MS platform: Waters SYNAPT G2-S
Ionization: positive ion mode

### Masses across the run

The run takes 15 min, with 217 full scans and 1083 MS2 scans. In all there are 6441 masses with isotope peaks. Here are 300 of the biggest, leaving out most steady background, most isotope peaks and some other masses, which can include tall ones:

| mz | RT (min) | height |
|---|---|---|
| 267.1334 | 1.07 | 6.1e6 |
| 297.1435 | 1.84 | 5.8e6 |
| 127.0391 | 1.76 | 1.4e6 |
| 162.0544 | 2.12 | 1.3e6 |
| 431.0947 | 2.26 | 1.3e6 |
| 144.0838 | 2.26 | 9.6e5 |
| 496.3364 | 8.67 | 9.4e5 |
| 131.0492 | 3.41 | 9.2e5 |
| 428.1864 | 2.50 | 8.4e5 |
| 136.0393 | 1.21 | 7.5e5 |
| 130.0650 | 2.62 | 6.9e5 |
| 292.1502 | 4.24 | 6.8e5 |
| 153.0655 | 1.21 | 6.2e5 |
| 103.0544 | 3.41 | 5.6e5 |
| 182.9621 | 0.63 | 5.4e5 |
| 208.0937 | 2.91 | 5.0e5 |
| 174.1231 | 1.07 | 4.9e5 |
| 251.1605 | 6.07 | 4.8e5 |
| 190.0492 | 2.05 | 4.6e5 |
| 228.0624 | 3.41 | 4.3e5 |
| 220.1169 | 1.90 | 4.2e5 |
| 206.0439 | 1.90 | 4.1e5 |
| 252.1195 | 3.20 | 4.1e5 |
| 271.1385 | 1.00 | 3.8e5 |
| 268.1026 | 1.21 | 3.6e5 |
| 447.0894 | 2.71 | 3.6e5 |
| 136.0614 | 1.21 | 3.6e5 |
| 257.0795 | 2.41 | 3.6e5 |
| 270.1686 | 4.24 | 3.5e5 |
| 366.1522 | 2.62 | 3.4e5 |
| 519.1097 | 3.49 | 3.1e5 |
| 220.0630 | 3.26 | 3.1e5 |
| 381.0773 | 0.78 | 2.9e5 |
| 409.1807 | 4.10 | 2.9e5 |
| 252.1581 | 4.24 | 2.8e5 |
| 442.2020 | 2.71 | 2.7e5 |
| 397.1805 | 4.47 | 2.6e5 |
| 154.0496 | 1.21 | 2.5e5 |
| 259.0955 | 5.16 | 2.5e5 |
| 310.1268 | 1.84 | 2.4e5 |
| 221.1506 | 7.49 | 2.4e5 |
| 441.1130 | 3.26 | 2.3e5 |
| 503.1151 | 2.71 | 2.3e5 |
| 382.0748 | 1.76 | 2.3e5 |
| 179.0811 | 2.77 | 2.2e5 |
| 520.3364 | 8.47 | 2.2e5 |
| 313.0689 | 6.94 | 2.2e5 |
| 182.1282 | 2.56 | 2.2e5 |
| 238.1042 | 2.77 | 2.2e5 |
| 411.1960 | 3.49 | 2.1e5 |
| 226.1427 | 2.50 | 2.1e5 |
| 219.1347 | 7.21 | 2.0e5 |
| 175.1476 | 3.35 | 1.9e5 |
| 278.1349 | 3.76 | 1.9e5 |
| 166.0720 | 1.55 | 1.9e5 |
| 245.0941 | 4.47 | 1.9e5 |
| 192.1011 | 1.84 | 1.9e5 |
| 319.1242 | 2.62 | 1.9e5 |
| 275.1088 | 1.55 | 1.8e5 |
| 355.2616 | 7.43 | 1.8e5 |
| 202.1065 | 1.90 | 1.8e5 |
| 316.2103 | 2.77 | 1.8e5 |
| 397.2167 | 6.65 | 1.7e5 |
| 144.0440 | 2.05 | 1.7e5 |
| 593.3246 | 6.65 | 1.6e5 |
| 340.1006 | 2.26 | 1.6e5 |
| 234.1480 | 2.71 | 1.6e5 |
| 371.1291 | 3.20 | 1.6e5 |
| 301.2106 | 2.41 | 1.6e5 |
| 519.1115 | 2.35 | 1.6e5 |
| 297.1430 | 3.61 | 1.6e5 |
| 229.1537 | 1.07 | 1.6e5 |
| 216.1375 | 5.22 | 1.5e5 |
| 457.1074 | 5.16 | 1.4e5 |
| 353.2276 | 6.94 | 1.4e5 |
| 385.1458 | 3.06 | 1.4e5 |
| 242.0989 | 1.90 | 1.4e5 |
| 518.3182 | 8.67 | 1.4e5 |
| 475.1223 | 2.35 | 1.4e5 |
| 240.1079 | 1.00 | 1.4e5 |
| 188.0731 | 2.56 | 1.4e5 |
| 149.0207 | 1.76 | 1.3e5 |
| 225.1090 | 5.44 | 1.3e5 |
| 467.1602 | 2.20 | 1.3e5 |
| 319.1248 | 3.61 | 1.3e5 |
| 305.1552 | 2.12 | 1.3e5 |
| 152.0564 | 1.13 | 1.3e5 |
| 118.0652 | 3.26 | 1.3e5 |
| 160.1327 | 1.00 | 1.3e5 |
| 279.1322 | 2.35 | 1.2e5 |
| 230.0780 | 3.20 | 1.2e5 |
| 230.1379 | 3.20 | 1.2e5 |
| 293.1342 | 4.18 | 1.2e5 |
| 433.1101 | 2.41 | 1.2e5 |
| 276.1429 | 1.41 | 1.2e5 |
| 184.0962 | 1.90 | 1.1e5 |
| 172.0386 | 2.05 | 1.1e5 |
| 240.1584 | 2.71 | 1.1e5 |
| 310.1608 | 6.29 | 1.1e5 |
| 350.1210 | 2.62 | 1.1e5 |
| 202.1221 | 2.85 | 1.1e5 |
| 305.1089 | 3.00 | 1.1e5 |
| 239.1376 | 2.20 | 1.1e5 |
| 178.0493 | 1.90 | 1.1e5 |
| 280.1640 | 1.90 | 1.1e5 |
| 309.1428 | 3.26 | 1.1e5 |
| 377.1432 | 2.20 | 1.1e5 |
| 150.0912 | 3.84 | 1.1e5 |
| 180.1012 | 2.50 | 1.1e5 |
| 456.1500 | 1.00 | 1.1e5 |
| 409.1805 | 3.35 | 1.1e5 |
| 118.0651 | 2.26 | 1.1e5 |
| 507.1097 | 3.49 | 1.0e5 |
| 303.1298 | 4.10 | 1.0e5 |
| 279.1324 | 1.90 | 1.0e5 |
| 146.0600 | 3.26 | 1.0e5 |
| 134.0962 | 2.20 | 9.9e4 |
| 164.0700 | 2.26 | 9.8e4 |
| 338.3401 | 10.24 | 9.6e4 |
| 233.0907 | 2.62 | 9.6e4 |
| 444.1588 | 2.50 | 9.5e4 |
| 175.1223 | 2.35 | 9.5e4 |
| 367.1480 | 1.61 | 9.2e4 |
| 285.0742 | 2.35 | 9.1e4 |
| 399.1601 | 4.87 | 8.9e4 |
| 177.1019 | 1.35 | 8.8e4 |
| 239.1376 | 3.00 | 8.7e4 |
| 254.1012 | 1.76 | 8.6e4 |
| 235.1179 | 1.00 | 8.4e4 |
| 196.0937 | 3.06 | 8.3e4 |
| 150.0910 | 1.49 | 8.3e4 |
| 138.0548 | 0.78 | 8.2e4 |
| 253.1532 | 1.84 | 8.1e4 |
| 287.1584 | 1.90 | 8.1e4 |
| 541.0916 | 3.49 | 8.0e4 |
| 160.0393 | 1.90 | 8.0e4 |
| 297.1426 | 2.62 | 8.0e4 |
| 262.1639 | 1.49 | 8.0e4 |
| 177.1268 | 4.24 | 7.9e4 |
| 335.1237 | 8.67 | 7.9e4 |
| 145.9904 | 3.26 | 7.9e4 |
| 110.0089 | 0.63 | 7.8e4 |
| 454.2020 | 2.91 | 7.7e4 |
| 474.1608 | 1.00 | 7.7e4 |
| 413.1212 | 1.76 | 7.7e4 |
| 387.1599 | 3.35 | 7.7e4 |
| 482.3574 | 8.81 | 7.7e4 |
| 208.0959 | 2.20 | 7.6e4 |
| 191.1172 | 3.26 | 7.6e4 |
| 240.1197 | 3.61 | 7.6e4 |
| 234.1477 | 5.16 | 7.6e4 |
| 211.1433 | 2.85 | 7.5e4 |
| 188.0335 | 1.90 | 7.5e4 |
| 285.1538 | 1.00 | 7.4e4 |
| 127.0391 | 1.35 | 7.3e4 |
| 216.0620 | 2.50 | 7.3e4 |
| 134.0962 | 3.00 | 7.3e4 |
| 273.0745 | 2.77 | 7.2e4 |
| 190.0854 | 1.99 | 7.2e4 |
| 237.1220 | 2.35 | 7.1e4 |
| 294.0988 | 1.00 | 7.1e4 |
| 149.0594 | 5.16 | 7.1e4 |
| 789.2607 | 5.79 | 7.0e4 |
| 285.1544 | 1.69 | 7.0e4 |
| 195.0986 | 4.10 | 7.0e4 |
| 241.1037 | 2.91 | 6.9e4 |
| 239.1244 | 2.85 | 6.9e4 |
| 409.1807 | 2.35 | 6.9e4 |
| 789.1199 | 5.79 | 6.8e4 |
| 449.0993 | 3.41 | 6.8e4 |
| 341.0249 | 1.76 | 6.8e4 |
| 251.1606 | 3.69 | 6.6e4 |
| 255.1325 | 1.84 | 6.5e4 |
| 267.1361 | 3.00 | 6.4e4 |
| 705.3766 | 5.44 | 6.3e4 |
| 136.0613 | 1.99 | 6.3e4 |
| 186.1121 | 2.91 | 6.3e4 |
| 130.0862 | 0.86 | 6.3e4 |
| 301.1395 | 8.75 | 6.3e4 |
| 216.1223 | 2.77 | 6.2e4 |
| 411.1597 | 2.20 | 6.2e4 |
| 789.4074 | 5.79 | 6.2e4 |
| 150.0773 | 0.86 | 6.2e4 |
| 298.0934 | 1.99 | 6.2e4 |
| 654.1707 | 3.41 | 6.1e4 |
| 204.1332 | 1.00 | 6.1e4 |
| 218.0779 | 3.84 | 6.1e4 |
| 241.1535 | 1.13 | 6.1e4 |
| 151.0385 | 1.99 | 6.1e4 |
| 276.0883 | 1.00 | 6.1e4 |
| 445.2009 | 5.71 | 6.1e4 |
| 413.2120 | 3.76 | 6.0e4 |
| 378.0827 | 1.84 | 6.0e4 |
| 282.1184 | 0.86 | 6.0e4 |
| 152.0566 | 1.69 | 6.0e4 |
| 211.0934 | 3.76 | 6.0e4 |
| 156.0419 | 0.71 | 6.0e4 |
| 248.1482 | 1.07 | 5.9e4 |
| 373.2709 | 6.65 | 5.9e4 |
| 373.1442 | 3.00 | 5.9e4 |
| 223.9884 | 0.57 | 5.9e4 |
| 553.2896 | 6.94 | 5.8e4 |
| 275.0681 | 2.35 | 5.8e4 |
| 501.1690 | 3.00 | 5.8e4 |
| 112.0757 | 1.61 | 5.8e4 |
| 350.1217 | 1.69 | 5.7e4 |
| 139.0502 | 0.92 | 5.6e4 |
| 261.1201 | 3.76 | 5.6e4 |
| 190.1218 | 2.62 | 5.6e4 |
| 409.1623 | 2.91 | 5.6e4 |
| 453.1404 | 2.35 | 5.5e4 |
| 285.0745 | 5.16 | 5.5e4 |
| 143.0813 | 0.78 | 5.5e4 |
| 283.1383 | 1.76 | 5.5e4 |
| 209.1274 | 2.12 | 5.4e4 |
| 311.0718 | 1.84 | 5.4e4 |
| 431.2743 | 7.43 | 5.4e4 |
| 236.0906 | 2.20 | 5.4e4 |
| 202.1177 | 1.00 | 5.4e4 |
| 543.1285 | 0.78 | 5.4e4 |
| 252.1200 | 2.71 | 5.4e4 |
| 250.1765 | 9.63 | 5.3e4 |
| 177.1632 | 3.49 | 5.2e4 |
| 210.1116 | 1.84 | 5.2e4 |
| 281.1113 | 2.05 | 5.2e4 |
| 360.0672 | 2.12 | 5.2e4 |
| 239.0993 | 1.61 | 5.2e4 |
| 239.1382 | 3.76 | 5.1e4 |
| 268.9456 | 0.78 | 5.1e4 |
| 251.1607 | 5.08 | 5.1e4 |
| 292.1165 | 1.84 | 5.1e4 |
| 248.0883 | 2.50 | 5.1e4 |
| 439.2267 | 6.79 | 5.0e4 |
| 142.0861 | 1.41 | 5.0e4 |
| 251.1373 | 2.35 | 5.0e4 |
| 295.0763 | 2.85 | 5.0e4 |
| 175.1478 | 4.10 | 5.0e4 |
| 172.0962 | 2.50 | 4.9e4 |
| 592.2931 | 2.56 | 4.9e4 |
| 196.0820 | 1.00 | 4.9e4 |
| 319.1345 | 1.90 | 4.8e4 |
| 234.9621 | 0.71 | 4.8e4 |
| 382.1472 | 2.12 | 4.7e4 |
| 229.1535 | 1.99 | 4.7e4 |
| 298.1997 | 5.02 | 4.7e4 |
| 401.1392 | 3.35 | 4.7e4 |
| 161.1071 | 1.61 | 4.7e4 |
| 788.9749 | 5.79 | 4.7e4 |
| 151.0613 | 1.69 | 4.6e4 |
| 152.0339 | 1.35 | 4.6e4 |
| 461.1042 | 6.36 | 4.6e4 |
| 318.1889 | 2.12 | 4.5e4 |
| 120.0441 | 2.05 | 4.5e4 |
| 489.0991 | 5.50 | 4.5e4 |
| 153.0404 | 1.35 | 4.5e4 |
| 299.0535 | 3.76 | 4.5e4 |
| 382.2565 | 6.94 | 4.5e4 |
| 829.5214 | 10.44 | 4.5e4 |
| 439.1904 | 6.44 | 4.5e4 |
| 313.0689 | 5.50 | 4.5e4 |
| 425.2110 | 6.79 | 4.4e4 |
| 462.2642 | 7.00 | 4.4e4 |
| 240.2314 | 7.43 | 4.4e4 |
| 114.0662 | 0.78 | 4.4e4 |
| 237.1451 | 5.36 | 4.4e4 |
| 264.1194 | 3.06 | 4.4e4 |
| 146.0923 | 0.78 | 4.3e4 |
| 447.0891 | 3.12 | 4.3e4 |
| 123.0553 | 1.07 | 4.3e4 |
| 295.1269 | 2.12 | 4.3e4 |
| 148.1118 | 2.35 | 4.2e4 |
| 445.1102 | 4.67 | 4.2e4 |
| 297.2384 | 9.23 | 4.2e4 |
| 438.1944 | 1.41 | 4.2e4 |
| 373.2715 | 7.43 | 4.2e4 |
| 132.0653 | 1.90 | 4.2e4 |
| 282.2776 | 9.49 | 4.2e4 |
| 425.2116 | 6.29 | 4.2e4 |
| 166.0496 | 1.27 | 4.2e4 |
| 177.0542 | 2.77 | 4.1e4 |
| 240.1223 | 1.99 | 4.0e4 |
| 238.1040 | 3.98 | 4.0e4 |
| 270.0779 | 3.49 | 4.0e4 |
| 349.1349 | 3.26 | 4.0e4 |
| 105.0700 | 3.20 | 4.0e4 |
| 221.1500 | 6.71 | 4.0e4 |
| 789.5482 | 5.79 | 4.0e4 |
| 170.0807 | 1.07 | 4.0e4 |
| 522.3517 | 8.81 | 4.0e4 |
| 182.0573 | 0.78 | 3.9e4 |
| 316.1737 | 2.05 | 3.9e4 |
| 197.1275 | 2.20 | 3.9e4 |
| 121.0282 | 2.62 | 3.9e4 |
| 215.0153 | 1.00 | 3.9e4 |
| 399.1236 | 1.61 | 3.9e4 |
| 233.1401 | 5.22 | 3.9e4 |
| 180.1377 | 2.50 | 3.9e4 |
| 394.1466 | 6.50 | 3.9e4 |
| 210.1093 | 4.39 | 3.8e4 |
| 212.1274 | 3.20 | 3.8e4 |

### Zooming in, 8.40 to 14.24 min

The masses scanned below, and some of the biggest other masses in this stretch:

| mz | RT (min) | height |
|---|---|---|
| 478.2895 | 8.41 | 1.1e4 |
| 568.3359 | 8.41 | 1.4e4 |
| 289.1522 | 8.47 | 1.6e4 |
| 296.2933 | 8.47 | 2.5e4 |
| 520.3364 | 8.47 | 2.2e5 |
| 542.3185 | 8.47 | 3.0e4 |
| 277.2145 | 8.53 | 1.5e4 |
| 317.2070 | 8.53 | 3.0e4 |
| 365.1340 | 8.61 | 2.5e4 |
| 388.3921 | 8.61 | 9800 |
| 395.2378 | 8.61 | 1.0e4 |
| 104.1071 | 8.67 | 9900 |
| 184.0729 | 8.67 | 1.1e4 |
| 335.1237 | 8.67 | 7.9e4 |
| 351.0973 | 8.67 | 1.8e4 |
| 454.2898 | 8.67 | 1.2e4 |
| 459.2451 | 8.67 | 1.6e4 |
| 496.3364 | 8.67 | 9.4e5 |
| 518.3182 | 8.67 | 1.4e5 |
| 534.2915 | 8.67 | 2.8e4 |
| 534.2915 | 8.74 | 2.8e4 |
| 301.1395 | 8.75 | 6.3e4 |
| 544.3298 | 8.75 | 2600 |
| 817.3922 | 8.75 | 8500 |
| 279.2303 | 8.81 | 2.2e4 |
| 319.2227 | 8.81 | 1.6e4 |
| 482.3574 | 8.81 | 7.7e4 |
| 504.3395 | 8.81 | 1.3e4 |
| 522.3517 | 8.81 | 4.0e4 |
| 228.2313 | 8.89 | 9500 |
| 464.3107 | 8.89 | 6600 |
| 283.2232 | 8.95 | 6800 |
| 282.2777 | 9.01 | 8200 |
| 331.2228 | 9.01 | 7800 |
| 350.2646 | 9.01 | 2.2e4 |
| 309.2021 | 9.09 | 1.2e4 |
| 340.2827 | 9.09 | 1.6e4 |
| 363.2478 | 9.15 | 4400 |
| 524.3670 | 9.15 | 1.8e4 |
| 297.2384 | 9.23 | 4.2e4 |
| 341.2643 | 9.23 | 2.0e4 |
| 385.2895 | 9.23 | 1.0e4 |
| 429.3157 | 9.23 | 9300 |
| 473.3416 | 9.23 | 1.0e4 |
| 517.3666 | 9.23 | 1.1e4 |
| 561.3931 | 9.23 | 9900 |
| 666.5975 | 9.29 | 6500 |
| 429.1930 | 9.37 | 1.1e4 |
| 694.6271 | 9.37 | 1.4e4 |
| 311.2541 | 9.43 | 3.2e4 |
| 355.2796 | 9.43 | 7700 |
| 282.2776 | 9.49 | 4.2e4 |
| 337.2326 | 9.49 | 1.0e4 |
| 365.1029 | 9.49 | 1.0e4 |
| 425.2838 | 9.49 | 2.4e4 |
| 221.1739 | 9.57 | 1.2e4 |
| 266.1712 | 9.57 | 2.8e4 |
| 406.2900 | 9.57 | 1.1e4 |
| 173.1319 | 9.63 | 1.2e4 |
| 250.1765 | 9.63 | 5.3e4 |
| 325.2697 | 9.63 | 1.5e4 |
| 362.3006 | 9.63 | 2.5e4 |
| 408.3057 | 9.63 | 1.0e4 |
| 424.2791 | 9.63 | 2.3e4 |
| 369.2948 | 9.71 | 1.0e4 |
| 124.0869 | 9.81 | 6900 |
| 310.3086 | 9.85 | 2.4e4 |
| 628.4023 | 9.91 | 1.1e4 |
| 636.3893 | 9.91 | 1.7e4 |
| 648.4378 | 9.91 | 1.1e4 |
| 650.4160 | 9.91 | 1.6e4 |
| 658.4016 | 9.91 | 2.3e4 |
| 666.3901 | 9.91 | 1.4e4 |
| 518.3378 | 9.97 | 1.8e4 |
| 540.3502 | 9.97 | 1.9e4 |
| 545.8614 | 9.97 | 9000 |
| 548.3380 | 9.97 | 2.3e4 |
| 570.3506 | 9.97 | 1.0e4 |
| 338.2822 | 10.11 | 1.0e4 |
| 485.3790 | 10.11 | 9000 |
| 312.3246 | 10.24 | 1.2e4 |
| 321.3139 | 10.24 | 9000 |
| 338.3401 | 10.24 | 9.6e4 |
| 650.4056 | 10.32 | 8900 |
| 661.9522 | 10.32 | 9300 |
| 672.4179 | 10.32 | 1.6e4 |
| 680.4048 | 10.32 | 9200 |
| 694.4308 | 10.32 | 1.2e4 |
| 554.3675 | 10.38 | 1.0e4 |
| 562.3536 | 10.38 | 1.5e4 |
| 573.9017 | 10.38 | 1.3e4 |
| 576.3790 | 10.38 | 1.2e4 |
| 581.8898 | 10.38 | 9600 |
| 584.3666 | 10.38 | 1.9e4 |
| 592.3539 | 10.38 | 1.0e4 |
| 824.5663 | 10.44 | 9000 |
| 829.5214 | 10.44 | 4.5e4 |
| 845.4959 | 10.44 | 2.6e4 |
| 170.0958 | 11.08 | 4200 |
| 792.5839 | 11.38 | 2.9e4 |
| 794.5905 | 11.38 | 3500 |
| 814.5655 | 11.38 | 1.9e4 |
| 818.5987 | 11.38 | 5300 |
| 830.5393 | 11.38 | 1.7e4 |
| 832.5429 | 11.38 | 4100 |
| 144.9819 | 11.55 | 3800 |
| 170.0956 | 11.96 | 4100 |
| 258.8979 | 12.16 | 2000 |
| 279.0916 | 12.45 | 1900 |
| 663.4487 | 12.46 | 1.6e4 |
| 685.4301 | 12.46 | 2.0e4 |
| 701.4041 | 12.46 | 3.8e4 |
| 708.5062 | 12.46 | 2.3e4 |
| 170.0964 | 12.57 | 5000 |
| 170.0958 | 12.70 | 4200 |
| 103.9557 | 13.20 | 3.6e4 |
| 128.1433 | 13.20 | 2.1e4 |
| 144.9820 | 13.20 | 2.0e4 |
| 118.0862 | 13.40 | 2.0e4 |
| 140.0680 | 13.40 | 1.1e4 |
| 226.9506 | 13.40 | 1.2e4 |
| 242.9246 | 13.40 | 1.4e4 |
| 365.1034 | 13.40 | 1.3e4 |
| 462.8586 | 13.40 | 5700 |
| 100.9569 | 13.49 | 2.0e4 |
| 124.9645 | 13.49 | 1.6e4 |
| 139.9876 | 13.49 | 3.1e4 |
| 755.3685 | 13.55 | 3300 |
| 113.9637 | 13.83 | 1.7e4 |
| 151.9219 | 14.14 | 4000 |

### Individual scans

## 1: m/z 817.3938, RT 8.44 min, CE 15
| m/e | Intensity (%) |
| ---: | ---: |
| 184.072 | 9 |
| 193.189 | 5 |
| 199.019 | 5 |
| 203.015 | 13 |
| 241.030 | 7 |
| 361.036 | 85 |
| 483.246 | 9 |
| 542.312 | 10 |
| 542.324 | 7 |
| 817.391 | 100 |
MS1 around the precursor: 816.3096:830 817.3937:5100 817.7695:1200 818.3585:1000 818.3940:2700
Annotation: Ion C41H62NaO15+, likely [M+Na]+ of C41H62O15; structure open. Class: Prenol lipids.
Annotated peaks: m/z 203.015 C5H8NaO7+; m/z 241.030 C8H10NaO7+; m/z 483.246 C21H39O12+; m/z 817.391 C41H62NaO15+ precursor
Chance of each structure for C41H62O15 [M+Na]+: 0.48 Betavulgaroside IV, CC1(C)CCC2(C(=O)O)CCC3(C)C(=CCC4C5(C)CCC(OC6OC(C(=O)O)C(O)C(OC(OCC(=O)O)C(O)C(=O)O)C6O)C(C)(C)C5CCC43C)C2C1; 0.52 something else

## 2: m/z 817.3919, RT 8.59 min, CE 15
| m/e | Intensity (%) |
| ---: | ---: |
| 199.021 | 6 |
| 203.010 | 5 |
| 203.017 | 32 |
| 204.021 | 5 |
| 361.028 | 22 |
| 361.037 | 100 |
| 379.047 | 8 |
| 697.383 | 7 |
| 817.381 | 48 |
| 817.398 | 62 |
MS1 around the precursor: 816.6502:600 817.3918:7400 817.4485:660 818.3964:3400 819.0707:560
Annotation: Ion formula probably C41H62NaO15+.
Annotated peaks: m/z 199.021 C6H8NaO6+; m/z 697.383 C36H57O13+; m/z 817.398 C41H62NaO15+ precursor
Chance of each structure for C41H62O15 [M+Na]+: 0.21 Betavulgaroside IV, CC1(C)CCC2(C(=O)O)CCC3(C)C(=CCC4C5(C)CCC(OC6OC(C(=O)O)C(O)C(OC(OCC(=O)O)C(O)C(=O)O)C6O)C(C)(C)C5CCC43C)C2C1; 0.79 something else

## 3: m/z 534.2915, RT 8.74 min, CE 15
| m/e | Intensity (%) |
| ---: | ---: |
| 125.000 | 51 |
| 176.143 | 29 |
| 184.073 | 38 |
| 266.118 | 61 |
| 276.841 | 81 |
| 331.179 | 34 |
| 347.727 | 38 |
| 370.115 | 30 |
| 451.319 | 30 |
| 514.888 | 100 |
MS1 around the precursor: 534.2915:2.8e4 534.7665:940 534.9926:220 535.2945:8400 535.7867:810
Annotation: Composition C24H50KNO7P+; not identified further. Another ion of the same compound would help confirm this.

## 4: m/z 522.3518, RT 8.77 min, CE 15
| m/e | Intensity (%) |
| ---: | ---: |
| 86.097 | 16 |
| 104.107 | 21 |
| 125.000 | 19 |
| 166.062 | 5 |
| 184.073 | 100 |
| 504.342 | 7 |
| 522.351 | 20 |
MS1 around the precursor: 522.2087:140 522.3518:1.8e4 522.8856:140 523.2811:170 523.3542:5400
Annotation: [M+H]+ of LPC 18:1, C26H52NO7P (rule-based lipid annotation).
Annotated peaks: m/z 86.097 C5H12N+; m/z 104.107 C5H14NO+; m/z 125.000 C2H6O4P+; m/z 166.062 C5H13NO3P+; m/z 184.073 C5H15NO4P+; m/z 504.342 C26H51NO6P+; m/z 522.351 C26H53NO7P+ precursor

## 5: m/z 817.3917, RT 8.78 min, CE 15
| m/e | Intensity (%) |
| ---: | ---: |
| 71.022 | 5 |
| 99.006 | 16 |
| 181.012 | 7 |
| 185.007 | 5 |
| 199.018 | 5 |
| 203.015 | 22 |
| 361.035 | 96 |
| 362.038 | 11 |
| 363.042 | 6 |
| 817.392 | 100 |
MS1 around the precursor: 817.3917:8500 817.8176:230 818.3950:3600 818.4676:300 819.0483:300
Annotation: Ion C41H62NaO15+, likely [M+Na]+ of C41H62O15; structure open.
Annotated peaks: m/z 99.006 C2H4NaO3+; m/z 185.007 C7H5O6+; m/z 203.015 C5H8NaO7+; m/z 817.392 C41H62NaO15+ precursor
Chance of each structure for C41H62O15 [M+Na]+: 0.60 Betavulgaroside IV, CC1(C)CCC2(C(=O)O)CCC3(C)C(=CCC4C5(C)CCC(OC6OC(C(=O)O)C(O)C(OC(OCC(=O)O)C(O)C(=O)O)C6O)C(C)(C)C5CCC43C)C2C1; 0.40 something else

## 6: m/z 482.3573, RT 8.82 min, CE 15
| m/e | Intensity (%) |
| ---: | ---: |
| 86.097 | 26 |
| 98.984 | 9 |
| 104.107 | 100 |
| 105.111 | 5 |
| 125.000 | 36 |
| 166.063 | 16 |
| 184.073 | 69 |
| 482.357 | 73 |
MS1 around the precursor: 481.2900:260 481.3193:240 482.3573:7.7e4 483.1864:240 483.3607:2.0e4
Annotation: C24H52NO6P, seen as [M+H]+: LPC O-16:0. (ether lysophosphatidylcholine).
Annotated peaks: m/z 86.097 C5H12N+; m/z 98.984 H4O4P+; m/z 104.107 C5H14NO+; m/z 125.000 C2H6O4P+; m/z 166.063 C5H13NO3P+; m/z 184.073 C5H15NO4P+; m/z 482.357 C24H53NO6P+ precursor

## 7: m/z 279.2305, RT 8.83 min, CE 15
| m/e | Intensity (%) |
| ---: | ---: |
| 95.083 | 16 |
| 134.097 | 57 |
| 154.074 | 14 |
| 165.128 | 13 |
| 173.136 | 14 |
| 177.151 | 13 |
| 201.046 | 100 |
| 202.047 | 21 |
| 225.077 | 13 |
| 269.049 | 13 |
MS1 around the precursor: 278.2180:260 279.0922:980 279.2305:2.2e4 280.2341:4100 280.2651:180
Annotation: Ion formula probably C18H31O2+. Much of the strong signal is not assigned to this ion.

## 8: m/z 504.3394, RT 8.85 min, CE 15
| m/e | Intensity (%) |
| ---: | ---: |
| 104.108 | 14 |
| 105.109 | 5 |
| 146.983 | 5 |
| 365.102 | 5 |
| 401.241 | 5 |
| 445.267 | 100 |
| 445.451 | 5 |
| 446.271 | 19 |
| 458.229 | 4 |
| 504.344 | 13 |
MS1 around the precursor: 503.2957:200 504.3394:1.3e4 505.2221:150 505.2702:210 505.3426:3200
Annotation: Comes out with scan 6, and together they fit one molecule, C24H52NO6P, as [M+H]+ there and [M+Na]+ here. A weak lead: LPC O-16:0, C24H52NO6P, [M+Na]+.
Annotated peaks: m/z 104.108 C5H14NO+; m/z 146.983 C4H4O4P+; m/z 401.241 C19H39NaO5P+; m/z 445.267 C21H43NaO6P+; m/z 504.344 C24H52NNaO6P+ precursor

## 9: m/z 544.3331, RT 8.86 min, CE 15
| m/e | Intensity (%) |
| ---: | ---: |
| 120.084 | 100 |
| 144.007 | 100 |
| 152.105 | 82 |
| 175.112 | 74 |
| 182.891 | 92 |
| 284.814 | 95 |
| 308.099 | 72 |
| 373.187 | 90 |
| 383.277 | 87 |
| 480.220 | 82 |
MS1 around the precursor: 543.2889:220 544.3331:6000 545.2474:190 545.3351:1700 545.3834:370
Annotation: Comes out with scan 4, and together they fit one molecule, C26H52NO7P, as [M+H]+ there and [M+Na]+ here. So this ion is probably C26H52NNaO7P+.

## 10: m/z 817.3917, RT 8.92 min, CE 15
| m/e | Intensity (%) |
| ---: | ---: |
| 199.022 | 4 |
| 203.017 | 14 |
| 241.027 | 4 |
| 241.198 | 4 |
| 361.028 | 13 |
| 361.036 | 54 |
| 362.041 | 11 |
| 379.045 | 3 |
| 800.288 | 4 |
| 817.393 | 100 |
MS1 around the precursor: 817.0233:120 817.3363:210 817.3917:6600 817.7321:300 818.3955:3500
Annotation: Ion formula probably C41H62NaO15+. Class: Prenol lipids.
Annotated peaks: m/z 199.022 C6H8NaO6+; m/z 203.017 C5H8NaO7+; m/z 817.393 C41H62NaO15+ precursor
Chance of each structure for C41H62O15 [M+Na]+: 0.48 Betavulgaroside IV, CC1(C)CCC2(C(=O)O)CCC3(C)C(=CCC4C5(C)CCC(OC6OC(C(=O)O)C(O)C(OC(OCC(=O)O)C(O)C(=O)O)C6O)C(C)(C)C5CCC43C)C2C1; 0.52 something else

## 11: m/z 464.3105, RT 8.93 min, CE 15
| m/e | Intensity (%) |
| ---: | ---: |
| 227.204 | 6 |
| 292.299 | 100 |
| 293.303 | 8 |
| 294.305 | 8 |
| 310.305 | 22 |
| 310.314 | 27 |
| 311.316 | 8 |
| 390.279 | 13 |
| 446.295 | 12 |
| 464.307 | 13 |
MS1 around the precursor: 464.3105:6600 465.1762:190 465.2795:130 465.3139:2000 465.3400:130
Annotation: A weak lead: LPE O-18:2, C23H46NO6P, [M+H]+. The call may need more than this one scan.
Annotated peaks: m/z 292.299 C20H38N+

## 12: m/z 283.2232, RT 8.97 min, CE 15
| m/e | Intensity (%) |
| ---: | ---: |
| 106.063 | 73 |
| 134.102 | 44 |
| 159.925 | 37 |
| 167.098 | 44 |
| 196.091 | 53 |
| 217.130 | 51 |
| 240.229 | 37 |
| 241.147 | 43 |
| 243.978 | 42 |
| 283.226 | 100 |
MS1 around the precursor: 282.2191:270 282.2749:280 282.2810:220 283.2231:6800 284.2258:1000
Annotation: Unassigned.

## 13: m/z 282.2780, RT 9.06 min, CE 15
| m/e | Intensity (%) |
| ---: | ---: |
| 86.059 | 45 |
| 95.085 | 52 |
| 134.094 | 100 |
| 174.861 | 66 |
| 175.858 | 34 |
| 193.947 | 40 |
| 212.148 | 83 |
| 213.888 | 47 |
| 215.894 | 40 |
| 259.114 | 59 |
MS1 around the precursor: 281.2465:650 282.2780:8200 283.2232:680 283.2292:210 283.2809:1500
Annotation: Ion formula probably C18H36NO+. Much of the strong signal is not assigned to this ion.

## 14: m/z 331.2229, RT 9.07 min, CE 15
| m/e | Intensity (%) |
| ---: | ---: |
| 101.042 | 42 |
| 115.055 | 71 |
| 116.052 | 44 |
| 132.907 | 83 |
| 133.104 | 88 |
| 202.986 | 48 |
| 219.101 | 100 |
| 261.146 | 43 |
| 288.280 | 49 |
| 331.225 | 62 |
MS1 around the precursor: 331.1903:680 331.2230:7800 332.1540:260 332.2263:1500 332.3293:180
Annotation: Low-mass fragments fit 115.055 C9H7+.

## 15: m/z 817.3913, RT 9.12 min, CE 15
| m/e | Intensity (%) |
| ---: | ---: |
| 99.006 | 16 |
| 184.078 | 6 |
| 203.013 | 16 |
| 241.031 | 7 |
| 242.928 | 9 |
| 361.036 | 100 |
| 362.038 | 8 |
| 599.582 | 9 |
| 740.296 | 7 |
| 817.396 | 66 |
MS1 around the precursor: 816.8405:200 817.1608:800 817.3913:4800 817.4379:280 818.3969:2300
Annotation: Ion formula probably C41H62NaO15+.
Annotated peaks: m/z 99.006 C2H4NaO3+; m/z 241.031 C8H10NaO7+; m/z 817.396 C41H62NaO15+ precursor
Chance of each structure for C41H62O15 [M+Na]+: 0.31 Betavulgaroside IV, CC1(C)CCC2(C(=O)O)CCC3(C)C(=CCC4C5(C)CCC(OC6OC(C(=O)O)C(O)C(OC(OCC(=O)O)C(O)C(=O)O)C6O)C(C)(C)C5CCC43C)C2C1; 0.69 something else

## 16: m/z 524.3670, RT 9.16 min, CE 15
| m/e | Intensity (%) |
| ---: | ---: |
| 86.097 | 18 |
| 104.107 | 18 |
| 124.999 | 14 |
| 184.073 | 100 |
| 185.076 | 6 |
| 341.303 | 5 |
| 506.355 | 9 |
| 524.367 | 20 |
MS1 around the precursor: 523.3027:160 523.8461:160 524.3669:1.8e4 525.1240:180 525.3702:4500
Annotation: Fragments are those of a lysophosphatidylcholine. Mass fits LPC 18:0, C26H54NO7P, as [M+H]+.
Annotated peaks: m/z 86.097 C5H12N+; m/z 104.107 C5H14NO+; m/z 124.999 C2H6O4P+; m/z 184.073 C5H15NO4P+; m/z 341.303 C21H41O3+; m/z 524.367 C26H55NO7P+ precursor

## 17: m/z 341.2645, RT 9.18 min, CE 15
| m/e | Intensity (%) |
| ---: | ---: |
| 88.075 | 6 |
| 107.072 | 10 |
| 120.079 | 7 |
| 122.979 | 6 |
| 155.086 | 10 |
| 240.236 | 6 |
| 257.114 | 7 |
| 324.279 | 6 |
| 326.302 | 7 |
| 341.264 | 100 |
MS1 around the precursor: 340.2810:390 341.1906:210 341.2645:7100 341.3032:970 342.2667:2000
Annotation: Low-mass fragments fit 88.075 C4H10NO+.

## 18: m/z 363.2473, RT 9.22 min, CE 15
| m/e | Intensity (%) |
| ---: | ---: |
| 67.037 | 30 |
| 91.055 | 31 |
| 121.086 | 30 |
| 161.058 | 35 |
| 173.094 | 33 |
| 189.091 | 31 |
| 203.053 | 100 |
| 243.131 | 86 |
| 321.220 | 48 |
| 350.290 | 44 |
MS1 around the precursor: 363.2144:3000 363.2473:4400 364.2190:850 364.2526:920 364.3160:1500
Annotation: Low-mass fragments fit 121.086 C5H13O3+. The spectrum may be mixed.

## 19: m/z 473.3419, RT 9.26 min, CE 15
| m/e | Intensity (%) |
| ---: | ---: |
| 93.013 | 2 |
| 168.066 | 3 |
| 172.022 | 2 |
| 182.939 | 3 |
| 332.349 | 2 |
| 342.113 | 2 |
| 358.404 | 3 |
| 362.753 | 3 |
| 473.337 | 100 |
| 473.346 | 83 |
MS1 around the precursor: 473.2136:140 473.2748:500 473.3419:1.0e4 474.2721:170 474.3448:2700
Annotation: Unassigned.

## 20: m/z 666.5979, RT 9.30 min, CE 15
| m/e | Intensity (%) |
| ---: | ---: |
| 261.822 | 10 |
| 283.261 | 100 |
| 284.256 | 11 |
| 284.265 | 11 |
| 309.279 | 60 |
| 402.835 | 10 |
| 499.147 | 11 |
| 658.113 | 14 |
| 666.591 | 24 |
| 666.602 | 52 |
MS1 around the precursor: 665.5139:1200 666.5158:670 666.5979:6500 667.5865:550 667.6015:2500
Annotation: Ion formula probably C41H80NO5+.
Annotated peaks: m/z 283.261 C18H35O2+; m/z 284.256 C17H34NO2+; m/z 309.279 C20H37O2+; m/z 666.602 C41H80NO5+ precursor

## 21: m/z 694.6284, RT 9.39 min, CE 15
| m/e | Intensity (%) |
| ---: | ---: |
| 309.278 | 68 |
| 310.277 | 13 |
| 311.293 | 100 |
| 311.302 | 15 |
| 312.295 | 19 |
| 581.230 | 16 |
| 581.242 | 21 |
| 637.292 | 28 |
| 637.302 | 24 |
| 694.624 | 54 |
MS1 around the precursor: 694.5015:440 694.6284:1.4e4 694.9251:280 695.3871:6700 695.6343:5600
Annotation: Ranked ion formulas (unconfirmed): C43H84NO5+ 0.27.

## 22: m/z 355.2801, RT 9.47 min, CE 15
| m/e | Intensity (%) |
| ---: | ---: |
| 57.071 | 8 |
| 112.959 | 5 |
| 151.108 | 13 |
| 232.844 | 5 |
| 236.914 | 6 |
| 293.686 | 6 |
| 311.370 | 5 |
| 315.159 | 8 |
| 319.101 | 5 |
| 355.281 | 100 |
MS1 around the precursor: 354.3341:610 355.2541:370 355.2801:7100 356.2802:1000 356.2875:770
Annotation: Low-mass fragments fit 57.071 C4H9+.

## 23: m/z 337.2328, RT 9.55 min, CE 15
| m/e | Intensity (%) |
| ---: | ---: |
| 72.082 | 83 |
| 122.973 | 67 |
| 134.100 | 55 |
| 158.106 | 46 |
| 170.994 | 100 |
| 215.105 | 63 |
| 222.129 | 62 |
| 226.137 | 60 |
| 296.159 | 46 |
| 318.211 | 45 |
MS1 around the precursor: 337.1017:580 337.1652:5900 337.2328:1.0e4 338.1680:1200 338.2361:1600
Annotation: Low-mass fragments fit 72.082 C4H10N+.

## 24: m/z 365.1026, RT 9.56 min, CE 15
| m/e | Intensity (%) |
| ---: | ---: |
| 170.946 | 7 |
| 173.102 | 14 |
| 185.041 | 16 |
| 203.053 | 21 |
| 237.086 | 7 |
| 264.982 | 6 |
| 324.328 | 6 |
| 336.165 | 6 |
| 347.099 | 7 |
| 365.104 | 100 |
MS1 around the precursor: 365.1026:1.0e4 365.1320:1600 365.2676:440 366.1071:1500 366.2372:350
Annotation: Composition C12H22NaO11+; not identified further.

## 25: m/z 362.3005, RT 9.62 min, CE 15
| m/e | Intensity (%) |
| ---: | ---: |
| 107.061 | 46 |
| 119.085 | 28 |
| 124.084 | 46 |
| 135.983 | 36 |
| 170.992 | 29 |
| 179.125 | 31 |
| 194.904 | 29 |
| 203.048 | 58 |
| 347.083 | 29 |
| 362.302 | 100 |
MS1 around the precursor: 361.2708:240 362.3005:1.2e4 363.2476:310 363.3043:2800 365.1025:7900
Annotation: Low-mass fragments fit 119.085 C9H11+.

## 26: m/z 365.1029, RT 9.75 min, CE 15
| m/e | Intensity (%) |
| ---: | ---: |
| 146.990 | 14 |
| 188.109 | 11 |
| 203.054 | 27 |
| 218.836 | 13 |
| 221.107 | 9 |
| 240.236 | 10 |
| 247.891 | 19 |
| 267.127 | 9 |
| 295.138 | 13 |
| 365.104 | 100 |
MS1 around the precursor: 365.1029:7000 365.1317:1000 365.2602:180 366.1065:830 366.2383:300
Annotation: Composition C12H22NaO11+; not identified further. This scan alone may not settle the call.

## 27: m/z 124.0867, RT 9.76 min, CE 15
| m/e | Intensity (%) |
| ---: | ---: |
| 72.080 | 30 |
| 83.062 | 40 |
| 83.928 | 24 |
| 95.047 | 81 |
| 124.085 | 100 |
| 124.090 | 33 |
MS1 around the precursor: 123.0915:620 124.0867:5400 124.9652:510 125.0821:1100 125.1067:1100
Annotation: Composition C6H10N3+; not identified further.

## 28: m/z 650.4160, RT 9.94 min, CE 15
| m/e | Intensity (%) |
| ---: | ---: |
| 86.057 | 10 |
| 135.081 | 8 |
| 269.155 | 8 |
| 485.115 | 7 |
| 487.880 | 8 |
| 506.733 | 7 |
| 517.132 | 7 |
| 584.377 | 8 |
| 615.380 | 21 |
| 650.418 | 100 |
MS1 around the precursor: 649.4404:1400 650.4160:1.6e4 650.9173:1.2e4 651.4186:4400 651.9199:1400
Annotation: Losses from the precursor: H2O + NH3 to 615.380. Low-mass fragments fit 135.081 C9H11O+.

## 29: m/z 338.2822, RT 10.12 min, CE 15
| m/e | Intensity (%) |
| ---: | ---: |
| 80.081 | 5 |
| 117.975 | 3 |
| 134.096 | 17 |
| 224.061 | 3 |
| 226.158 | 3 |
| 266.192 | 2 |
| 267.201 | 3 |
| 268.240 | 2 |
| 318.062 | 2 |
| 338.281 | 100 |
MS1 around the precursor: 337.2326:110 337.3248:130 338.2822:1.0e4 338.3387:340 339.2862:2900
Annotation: Low-mass fragments fit 134.096 C9H12N+.

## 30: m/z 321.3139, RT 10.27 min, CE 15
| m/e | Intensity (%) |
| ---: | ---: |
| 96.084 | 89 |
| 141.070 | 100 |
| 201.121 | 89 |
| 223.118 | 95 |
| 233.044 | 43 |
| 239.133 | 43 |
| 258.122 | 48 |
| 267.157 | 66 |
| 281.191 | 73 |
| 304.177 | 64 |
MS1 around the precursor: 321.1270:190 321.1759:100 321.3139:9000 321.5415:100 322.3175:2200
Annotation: Ion formula probably C22H41O+. Another ion of the same compound would help confirm this. Much of the strong signal is not assigned to this ion.

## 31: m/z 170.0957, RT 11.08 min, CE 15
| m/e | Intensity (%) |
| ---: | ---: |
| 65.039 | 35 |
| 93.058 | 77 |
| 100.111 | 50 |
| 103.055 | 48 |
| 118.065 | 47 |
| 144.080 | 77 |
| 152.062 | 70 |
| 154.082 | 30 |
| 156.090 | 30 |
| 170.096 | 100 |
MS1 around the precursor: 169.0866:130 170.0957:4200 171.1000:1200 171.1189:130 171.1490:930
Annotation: Composition C12H12N+; not identified further.
Annotated peaks: m/z 65.039 C5H5+; m/z 93.058 C6H7N+•; m/z 103.055 C8H7+; m/z 118.065 C8H8N+; m/z 144.080 C10H10N+; m/z 152.062 C12H8+•; m/z 170.096 C12H12N+ precursor

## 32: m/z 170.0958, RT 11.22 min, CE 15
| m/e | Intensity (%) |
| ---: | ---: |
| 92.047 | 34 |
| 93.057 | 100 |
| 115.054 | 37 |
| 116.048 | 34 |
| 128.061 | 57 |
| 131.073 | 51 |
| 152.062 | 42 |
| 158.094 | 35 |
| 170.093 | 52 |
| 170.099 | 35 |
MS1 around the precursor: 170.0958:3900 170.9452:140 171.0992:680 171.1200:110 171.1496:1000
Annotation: Composition C12H12N+; not identified further.
Annotated peaks: m/z 93.057 C6H7N+•; m/z 115.054 C9H7+; m/z 128.061 C10H8+•; m/z 131.073 C9H9N+•; m/z 152.062 C12H8+•

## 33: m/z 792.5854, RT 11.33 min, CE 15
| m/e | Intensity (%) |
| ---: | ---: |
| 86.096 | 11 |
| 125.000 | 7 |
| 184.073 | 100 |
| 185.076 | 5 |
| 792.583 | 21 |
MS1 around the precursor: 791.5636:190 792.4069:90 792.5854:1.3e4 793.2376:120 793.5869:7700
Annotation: Lipid: PC O-38:6 (C46H82NO7P, [M+H]+).
Annotated peaks: m/z 86.096 C5H12N+; m/z 125.000 C2H6O4P+; m/z 184.073 C5H15NO4P+; m/z 792.583 C46H83NO7P+ precursor

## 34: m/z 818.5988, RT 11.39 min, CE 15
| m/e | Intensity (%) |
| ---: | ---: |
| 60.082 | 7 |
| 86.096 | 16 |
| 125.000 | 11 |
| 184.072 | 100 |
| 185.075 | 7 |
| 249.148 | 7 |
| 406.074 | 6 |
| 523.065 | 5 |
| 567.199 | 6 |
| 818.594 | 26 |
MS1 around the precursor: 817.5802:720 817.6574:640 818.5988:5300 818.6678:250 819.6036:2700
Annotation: Level 3: PC O-40:7 | C48H84NO7P | [M+H]+. Only the total of carbons and double bonds is known.
Annotated peaks: m/z 86.096 C5H12N+; m/z 125.000 C2H6O4P+; m/z 184.072 C5H15NO4P+; m/z 249.148 C15H21O3+

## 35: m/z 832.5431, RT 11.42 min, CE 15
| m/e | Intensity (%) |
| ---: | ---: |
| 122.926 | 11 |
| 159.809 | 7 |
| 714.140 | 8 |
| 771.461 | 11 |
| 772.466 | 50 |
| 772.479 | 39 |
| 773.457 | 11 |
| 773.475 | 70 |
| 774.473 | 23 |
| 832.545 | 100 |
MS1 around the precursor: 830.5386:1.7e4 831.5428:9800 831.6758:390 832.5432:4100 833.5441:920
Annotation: A weak lead: PC 34:0;O2, C42H84NO10P, [M+K]+. Another ion of the same compound would help confirm this.
Annotated peaks: m/z 773.475 C39H75KO10P+; m/z 832.545 C42H84KNO10P+ precursor

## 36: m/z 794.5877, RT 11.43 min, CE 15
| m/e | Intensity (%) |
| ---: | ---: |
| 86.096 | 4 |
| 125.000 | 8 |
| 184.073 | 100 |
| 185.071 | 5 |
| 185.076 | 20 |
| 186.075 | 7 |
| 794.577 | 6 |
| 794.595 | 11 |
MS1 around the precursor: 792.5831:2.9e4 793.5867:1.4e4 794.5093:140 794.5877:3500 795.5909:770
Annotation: Appears at about the same time as scan 35, and together they fit one molecule, C42H84NO10P, as [M+K]+ there and [M+H]+ here. A weak lead: PC 34:0;O2, C42H84NO10P, [M+H]+.
Annotated peaks: m/z 86.096 C5H12N+; m/z 125.000 C2H6O4P+; m/z 184.073 C5H15NO4P+; m/z 186.075 C8H12NO4+; m/z 794.595 C42H85NO10P+ precursor

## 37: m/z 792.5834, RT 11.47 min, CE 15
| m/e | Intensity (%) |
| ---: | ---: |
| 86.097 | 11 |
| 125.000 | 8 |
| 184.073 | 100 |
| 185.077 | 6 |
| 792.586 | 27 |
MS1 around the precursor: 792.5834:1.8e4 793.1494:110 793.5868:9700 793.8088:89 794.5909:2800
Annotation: Level 3: PC O-38:6 | C46H82NO7P | [M+H]+. Sum composition; the individual chains are not resolved.
Annotated peaks: m/z 86.097 C5H12N+; m/z 125.000 C2H6O4P+; m/z 184.073 C5H15NO4P+; m/z 792.586 C46H83NO7P+ precursor

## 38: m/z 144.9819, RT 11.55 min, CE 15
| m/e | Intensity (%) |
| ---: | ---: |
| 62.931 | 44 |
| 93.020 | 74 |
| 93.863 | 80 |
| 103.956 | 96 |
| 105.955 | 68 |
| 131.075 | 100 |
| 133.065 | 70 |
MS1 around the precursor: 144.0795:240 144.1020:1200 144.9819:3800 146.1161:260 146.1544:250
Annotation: Ion formula probably C5H2N2NaS+. Much of the strong signal is not assigned to this ion.

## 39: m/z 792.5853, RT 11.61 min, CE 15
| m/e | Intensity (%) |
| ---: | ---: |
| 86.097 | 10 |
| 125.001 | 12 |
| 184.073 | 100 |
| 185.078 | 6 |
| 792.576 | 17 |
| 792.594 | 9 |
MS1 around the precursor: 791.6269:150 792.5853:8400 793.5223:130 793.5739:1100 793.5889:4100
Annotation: [M+H]+ of PC O-38:6, C46H82NO7P (rule-based lipid annotation).
Annotated peaks: m/z 86.097 C5H12N+; m/z 125.001 C2H6O4P+; m/z 184.073 C5H15NO4P+; m/z 792.594 C46H83NO7P+ precursor

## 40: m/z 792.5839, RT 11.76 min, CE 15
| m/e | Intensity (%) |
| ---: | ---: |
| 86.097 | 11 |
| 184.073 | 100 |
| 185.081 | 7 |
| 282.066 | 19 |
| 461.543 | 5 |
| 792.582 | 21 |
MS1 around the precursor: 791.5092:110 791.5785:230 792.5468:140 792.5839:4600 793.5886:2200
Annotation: Level 3: PC O-38:6 | C46H82NO7P | [M+H]+. Only the total of carbons and double bonds is known.
Annotated peaks: m/z 86.097 C5H12N+; m/z 184.073 C5H15NO4P+; m/z 185.081 C9H13O4+; m/z 792.582 C46H83NO7P+ precursor

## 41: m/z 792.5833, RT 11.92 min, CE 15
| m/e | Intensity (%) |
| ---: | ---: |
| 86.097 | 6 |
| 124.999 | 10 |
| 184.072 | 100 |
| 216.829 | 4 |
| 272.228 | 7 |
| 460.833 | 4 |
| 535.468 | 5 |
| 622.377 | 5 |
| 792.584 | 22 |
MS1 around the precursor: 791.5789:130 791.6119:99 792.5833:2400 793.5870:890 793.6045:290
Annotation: Level 3: PC O-38:6 | C46H82NO7P | [M+H]+. Only the total of carbons and double bonds is known.
Annotated peaks: m/z 86.097 C5H12N+; m/z 124.999 C2H6O4P+; m/z 184.072 C5H15NO4P+; m/z 535.468 C34H63O4+; m/z 792.584 C46H83NO7P+ precursor

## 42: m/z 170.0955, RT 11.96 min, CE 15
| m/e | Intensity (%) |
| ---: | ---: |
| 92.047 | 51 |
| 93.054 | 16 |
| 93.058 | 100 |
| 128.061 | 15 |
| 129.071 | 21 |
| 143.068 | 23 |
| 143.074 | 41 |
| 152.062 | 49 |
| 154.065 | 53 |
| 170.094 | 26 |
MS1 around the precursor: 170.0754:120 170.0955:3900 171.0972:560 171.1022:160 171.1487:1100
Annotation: Composition C12H12N+; not identified further.
Annotated peaks: m/z 93.058 C6H7N+•; m/z 128.061 C10H8+•; m/z 152.062 C12H8+•; m/z 154.065 C11H8N+

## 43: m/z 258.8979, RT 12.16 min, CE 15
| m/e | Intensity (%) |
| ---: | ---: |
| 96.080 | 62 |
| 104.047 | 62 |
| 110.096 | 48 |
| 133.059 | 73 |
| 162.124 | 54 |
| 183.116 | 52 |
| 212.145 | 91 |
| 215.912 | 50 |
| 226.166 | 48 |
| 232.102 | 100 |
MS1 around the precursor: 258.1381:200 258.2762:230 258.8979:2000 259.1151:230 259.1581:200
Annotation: Not annotated.

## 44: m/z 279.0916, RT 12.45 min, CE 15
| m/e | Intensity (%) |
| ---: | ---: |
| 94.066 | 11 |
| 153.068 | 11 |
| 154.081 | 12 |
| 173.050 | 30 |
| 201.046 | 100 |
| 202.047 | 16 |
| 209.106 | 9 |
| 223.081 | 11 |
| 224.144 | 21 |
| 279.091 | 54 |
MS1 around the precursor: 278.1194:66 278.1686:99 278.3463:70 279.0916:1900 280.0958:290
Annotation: [M+H]+ of C18H15OP: Triphenylphosphine oxide, O=P(c1ccccc1)(c1ccccc1)c1ccccc1. Class: Benzene and substituted derivatives.
Annotated peaks: m/z 201.046 C12H10OP+ from *P(=O)(c1ccccc1)c1ccccc1; m/z 279.091 C18H16OP+ precursor
Chance of each structure for C18H15OP [M+H]+: 1.00 Triphenylphosphine oxide, O=P(c1ccccc1)(c1ccccc1)c1ccccc1; 0.00 something else

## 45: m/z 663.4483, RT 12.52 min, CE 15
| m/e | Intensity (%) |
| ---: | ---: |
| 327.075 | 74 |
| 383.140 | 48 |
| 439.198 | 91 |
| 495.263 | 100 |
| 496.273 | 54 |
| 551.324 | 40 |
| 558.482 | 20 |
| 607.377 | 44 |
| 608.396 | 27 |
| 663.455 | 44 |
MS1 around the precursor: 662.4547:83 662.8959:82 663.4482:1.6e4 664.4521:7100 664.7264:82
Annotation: Composition C42H64O4P+; not identified further. Class: Organic phosphoric acids and derivatives.
Annotated peaks: m/z 327.075 C18H16O4P+; m/z 383.140 C22H24O4P+; m/z 495.263 C30H40O4P+; m/z 496.273 C30H41O4P+•; m/z 551.324 C34H48O4P+; m/z 558.482 C40H62O+•; m/z 608.396 C38H57O4P+•; m/z 663.455 C42H64O4P+ precursor
Chance of each structure for C42H63O4P [M+H]+: 0.22 Tris(2,4-di-tert-butylphenyl)phosphate, CC(C)(C)c1ccc(OP(=O)(Oc2ccc(C(C)(C)C)cc2C(C)(C)C)Oc2ccc(C(C)(C)C)cc2C(C)(C)C)c(C(C)(C)C)c1; 0.04 tris(2,6-ditert-butylphenyl) phosphate, CC(C)(C)c1cccc(C(C)(C)C)c1OP(=O)(Oc1c(C(C)(C)C)cccc1C(C)(C)C)Oc1c(C(C)(C)C)cccc1C(C)(C)C; 0.74 something else

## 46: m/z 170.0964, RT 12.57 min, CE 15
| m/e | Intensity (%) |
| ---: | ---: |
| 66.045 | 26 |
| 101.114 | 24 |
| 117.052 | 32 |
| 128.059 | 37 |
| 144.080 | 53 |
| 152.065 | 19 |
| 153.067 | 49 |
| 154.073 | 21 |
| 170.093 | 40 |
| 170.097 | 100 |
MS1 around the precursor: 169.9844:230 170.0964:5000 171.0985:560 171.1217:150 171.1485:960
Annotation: Composition C12H12N+; not identified further. This scan alone may not settle the call.

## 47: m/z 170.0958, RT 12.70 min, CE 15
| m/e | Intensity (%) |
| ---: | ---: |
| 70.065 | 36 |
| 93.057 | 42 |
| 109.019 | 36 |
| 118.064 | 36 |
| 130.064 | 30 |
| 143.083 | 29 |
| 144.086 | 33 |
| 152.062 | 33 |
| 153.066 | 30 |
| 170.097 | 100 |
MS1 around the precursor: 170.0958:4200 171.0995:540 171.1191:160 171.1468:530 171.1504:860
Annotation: Composition C12H12N+; not identified further.
Annotated peaks: m/z 70.065 C4H8N+; m/z 93.057 C6H7N+•; m/z 118.064 C8H8N+; m/z 130.064 C9H8N+; m/z 152.062 C12H8+•; m/z 170.097 C12H12N+ precursor

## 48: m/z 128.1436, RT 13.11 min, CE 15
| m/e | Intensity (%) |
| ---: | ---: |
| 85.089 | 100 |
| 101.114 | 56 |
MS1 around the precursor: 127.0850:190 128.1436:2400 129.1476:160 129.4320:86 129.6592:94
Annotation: Ion C8H18N+, likely [M+H]+ of C8H17N; structure open. This scan alone may not settle the call.

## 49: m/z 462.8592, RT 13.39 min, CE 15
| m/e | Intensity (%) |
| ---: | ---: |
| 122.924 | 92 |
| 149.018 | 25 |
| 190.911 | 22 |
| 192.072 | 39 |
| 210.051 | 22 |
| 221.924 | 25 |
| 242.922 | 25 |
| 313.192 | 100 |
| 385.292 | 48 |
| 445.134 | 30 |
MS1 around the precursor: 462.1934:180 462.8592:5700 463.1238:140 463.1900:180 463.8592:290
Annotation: Unknown.

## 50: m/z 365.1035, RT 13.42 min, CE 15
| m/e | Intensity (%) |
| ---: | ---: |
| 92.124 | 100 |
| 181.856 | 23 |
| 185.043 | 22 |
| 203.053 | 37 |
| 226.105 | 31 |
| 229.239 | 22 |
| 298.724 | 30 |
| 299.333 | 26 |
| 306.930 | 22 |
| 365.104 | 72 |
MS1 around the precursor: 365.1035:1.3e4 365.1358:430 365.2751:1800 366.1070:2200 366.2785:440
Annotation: Losses from the precursor: C6H10O5 to 203.053, C6H12O6 to 185.043.

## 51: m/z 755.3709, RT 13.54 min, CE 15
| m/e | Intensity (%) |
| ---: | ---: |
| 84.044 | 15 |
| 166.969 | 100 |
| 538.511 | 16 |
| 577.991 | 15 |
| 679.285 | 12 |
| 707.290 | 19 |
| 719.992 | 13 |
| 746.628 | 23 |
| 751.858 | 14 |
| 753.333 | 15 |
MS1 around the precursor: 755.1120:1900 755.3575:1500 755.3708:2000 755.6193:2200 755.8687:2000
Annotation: Low-mass fragments fit 84.044 C4H6NO+. The spectrum may be mixed.

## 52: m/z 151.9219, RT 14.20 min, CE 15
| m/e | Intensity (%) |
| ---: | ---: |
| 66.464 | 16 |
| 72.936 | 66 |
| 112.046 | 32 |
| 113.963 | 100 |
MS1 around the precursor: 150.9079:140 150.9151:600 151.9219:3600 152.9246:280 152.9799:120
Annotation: Reads as inorganic or metal-containing ion. This scan alone may not settle the call.

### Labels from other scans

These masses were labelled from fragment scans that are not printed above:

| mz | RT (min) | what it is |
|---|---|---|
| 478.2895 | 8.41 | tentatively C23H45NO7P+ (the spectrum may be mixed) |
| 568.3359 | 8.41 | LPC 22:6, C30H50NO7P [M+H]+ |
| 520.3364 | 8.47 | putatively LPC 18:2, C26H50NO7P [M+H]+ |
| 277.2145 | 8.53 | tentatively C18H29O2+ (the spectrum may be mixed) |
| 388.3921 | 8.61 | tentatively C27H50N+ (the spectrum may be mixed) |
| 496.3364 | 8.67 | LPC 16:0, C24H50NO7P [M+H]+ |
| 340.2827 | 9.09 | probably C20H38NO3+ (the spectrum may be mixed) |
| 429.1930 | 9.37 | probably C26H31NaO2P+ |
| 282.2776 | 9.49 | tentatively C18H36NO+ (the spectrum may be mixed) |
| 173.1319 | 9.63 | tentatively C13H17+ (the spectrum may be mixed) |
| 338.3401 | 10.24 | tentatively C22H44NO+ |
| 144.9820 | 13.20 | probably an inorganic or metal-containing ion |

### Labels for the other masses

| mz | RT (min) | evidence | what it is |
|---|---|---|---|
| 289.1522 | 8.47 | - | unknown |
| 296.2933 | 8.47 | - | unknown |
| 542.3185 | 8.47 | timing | probably [M+Na]+ of the molecule that gives 520.3364 (putatively LPC 18:2) |
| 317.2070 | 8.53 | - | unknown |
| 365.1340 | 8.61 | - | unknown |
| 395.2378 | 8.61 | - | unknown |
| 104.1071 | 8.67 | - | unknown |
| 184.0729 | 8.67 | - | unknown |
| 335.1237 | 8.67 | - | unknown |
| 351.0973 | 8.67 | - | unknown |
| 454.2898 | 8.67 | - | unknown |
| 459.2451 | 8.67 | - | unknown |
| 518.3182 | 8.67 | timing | probably [M+Na]+ of the molecule that gives 496.3364 (LPC 16:0) |
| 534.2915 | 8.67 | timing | probably [M+K]+ of the molecule that gives 496.3364 (LPC 16:0) |
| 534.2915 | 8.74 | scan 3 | probably C24H50KNO7P+ |
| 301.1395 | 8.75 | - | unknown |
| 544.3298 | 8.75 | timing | probably [M+Na]+ of the molecule that gives 522.3517 (LPC 18:1) |
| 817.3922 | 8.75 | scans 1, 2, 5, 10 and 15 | probably C41H62O15 [M+Na]+ |
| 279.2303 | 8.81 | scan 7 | tentatively C18H31O2+ (the spectrum may be mixed) |
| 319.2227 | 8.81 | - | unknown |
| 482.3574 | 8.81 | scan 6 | putatively LPC O-16:0, C24H52NO6P [M+H]+ |
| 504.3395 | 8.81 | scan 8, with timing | probably [M+Na]+ of the molecule that gives 482.3574 (putatively LPC O-16:0) |
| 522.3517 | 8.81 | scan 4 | LPC 18:1, C26H52NO7P [M+H]+ |
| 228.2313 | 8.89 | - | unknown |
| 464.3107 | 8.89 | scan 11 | tentatively LPE O-18:2, C23H46NO6P [M+H]+ |
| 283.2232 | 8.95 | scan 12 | unknown |
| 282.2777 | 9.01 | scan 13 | tentatively C18H36NO+ (the spectrum may be mixed) |
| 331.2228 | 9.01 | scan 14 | unknown |
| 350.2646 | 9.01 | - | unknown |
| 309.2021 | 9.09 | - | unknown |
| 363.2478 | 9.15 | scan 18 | unknown |
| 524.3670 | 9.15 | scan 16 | LPC 18:0, C26H54NO7P [M+H]+ |
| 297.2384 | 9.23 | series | probably a PEG-type polymer or detergent, one of a series 44.026 Da apart in neutral mass |
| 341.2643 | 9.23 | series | probably a PEG-type polymer or detergent, one of a series 44.026 Da apart in neutral mass |
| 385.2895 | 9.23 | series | probably a PEG-type polymer or detergent, one of a series 44.026 Da apart in neutral mass |
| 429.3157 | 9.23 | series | probably a PEG-type polymer or detergent, one of a series 44.026 Da apart in neutral mass |
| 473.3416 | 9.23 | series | probably a PEG-type polymer or detergent, one of a series 44.026 Da apart in neutral mass |
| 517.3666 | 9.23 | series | probably a PEG-type polymer or detergent, one of a series 44.026 Da apart in neutral mass |
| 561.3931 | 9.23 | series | probably a PEG-type polymer or detergent, one of a series 44.026 Da apart in neutral mass |
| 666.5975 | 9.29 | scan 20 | tentatively C41H80NO5+ |
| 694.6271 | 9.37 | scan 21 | unknown |
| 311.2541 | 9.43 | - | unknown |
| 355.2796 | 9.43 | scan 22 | unknown |
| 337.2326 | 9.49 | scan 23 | unknown |
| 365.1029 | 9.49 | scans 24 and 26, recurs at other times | probably C12H22NaO11+ (perhaps background, or a peak's tail) |
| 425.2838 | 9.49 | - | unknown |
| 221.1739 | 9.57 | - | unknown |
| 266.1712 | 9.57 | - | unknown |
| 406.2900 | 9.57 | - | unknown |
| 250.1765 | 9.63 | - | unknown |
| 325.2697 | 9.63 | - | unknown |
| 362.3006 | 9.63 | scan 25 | unknown |
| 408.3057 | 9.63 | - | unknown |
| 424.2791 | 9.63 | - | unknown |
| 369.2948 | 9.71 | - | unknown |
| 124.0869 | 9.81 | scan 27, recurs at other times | probably C6H10N3+ (perhaps background, or a peak's tail) |
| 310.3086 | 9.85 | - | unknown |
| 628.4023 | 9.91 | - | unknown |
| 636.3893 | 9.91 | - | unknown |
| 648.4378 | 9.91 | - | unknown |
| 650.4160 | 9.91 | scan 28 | unknown |
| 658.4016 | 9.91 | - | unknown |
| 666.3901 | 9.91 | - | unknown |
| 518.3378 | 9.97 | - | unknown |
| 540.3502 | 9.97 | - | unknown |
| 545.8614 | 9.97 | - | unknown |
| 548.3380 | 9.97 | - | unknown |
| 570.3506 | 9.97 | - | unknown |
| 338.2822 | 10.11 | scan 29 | unknown |
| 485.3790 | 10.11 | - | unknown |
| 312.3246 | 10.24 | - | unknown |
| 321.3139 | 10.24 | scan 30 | tentatively C22H41O+ (the spectrum may be mixed) |
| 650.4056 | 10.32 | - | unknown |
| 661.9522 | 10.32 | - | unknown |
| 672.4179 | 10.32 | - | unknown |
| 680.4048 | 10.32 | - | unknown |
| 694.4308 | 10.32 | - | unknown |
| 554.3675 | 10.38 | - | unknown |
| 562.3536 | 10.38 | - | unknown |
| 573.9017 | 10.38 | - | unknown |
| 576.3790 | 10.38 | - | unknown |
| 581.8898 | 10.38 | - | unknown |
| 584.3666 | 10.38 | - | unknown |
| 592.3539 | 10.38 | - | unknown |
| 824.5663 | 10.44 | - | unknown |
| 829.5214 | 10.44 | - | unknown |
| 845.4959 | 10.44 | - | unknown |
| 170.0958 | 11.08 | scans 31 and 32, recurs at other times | C12H12N+ (perhaps background, or a peak's tail) |
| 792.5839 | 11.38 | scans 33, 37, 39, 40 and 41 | PC O-38:6, C46H82NO7P [M+H]+ |
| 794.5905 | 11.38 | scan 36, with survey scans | probably an isotope peak of 792.5839, and not the ion that its scan alone suggests |
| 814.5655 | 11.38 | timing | probably [M+Na]+ of the molecule that gives 792.5839 (PC O-38:6) |
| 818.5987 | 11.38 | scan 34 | PC O-40:7, C48H84NO7P [M+H]+ |
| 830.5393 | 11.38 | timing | probably [M+K]+ of the molecule that gives 792.5839 (PC O-38:6) |
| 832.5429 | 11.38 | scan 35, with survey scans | probably an isotope peak of 830.5393, and not the ion that its scan alone suggests |
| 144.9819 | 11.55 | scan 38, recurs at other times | tentatively C5H2N2NaS+ (the spectrum may be mixed) (perhaps background, or a peak's tail) |
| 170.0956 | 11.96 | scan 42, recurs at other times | C12H12N+ (perhaps background, or a peak's tail) |
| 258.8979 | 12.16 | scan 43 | unknown |
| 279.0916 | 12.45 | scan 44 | Triphenylphosphine oxide, C18H15OP [M+H]+, usually a lab contaminant |
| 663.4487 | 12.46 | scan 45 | C42H64O4P+, which with 685.4301 and 701.4041 fits [M+H]+ of C42H63O4P |
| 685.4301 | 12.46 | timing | probably [M+Na]+ of the molecule that gives 663.4487 (C42H63O4P) |
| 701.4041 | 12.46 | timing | probably [M+K]+ of the molecule that gives 663.4487 (C42H63O4P) |
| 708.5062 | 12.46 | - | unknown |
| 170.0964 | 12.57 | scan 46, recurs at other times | probably C12H12N+ (perhaps background, or a peak's tail) |
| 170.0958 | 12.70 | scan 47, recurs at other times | C12H12N+ (perhaps background, or a peak's tail) |
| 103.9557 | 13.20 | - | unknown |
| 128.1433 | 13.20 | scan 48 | probably C8H17N [M+H]+ |
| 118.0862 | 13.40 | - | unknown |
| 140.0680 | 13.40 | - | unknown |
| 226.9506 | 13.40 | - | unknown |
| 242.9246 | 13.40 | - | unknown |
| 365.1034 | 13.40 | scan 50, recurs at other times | unknown (perhaps background, or a peak's tail) |
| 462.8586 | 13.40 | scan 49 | unknown |
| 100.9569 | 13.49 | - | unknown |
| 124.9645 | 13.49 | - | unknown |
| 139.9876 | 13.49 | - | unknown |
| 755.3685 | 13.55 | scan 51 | unknown |
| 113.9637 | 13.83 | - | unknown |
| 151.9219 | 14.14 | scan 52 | probably an inorganic or metal-containing ion |

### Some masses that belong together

- At 8.47 min, 2 masses probably come from one molecule, putatively LPC 18:2 (C26H50NO7P): 520.3364 [M+H]+ and 542.3185 [M+Na]+.
- At 8.67 min, 3 masses probably come from one molecule, LPC 16:0 (C24H50NO7P): 496.3364 [M+H]+, 518.3182 [M+Na]+ and 534.2915 [M+K]+.
- At 8.81 min, 2 masses probably come from one molecule, putatively LPC O-16:0 (C24H52NO6P): 482.3574 [M+H]+ and 504.3395 [M+Na]+.
- At 8.81 min, 2 masses probably come from one molecule, LPC 18:1 (C26H52NO7P): 522.3517 [M+H]+ and 544.3298 [M+Na]+.
- At 11.38 min, 3 masses probably come from one molecule, PC O-38:6 (C46H82NO7P): 792.5839 [M+H]+, 814.5655 [M+Na]+ and 830.5393 [M+K]+.
- At 12.46 min, 3 masses probably come from one molecule, C42H63O4P: 663.4487 [M+H]+, 685.4301 [M+Na]+ and 701.4041 [M+K]+.